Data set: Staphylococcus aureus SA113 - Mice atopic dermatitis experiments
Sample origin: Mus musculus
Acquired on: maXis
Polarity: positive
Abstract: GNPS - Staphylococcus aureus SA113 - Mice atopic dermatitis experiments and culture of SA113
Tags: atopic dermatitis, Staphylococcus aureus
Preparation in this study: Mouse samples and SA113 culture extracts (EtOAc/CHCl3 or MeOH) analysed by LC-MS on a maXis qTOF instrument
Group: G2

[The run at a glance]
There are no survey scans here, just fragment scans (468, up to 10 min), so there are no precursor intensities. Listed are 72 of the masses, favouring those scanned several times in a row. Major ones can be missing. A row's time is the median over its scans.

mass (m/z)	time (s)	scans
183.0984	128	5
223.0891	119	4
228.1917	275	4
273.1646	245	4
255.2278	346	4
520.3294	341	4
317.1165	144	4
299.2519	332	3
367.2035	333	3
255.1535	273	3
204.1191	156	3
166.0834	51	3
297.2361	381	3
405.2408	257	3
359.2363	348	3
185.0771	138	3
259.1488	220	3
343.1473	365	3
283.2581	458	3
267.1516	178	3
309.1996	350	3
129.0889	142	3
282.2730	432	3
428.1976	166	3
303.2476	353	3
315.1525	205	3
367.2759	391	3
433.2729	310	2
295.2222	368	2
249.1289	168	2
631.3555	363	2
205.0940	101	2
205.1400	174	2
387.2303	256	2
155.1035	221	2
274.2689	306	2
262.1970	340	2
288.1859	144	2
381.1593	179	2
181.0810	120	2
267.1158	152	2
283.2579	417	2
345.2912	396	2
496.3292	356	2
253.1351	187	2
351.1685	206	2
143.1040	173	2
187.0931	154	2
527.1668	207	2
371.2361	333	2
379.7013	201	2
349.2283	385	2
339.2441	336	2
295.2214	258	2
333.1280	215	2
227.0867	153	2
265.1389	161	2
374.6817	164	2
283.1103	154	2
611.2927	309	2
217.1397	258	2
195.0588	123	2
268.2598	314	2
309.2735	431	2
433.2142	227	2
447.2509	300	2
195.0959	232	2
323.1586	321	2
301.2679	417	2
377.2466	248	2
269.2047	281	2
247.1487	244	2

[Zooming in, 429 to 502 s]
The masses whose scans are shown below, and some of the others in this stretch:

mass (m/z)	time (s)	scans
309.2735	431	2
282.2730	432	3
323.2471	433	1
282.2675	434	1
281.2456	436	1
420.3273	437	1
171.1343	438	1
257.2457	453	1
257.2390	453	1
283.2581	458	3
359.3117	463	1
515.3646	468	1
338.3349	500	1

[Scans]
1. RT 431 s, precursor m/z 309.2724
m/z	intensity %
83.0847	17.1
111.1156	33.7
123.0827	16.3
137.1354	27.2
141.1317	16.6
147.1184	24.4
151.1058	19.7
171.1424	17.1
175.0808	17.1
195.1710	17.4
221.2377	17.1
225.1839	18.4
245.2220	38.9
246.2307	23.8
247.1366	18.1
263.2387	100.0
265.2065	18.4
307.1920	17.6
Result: By mass alone: 83.0847 C6H11+. No formula scored well. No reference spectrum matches.

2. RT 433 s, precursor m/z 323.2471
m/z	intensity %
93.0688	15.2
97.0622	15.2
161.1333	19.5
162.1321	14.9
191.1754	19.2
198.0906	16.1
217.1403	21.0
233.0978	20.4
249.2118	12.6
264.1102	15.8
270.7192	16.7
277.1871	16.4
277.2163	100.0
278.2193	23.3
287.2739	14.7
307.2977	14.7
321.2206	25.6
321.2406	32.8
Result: Losses from the precursor: HCl to 287.2739. By mass alone: 161.1333 C12H17+. No formula scored well. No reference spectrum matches.

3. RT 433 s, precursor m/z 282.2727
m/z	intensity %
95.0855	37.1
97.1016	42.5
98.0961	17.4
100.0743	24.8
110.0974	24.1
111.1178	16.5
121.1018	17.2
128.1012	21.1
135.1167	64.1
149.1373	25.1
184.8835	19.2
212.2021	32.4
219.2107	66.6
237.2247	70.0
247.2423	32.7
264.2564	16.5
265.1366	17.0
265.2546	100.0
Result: No formula scored well. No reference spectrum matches.

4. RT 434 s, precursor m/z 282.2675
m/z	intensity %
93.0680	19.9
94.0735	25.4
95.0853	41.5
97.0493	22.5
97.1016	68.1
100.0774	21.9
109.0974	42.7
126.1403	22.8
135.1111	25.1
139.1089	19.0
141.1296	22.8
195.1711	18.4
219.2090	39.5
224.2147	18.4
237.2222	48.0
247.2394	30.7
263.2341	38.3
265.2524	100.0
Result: No formula scored well. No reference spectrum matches.

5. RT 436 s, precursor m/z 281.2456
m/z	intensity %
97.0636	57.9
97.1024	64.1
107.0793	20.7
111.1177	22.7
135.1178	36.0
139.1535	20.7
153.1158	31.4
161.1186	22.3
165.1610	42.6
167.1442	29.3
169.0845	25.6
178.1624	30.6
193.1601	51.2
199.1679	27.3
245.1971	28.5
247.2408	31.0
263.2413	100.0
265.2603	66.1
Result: Tentative composition C18H33O2+. Some main peaks are unassigned, so the spectrum may be mixed.

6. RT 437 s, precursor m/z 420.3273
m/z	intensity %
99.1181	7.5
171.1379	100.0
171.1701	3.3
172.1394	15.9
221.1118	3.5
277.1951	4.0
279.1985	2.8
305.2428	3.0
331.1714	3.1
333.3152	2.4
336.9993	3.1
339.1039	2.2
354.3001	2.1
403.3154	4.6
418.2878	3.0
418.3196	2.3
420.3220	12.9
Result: By mass alone: 99.1181 C7H15+. Tentative formulas, best first: C22H46NO6+ 0.21. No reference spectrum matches.

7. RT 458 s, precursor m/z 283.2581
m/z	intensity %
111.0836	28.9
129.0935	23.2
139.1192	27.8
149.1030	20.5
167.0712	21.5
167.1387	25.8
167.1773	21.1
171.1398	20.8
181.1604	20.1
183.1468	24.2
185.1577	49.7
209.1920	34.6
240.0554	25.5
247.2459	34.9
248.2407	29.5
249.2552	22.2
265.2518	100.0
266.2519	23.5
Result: Tentative composition C18H35O2+. This scan alone may not settle the call. Some main peaks are unassigned, so the spectrum may be mixed.

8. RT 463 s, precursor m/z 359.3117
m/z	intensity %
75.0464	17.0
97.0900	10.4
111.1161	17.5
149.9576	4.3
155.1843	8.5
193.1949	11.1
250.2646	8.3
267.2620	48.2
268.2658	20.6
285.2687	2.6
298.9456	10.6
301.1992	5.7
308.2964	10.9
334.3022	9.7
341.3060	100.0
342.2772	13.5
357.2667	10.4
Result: Tentative composition C21H43O4+.

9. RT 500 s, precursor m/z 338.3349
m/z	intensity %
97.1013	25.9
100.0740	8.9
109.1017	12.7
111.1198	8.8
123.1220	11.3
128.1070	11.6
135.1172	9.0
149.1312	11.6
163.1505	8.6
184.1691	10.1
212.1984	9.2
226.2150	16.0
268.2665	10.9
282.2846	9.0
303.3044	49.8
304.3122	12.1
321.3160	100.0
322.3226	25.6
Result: By mass alone: 109.1017 C8H13+, 97.1013 C7H13+. No formula scored well. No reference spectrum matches.

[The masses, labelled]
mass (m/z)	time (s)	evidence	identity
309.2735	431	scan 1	unlabelled
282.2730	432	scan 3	unlabelled
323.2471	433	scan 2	unlabelled
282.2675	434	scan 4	unlabelled
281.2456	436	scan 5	tentatively C18H33O2+ (the spectrum may be mixed)
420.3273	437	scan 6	unlabelled
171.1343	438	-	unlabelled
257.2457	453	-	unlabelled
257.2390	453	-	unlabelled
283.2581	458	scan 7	tentatively C18H35O2+ (the spectrum may be mixed)
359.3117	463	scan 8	tentatively C21H43O4+
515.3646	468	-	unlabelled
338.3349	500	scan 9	unlabelled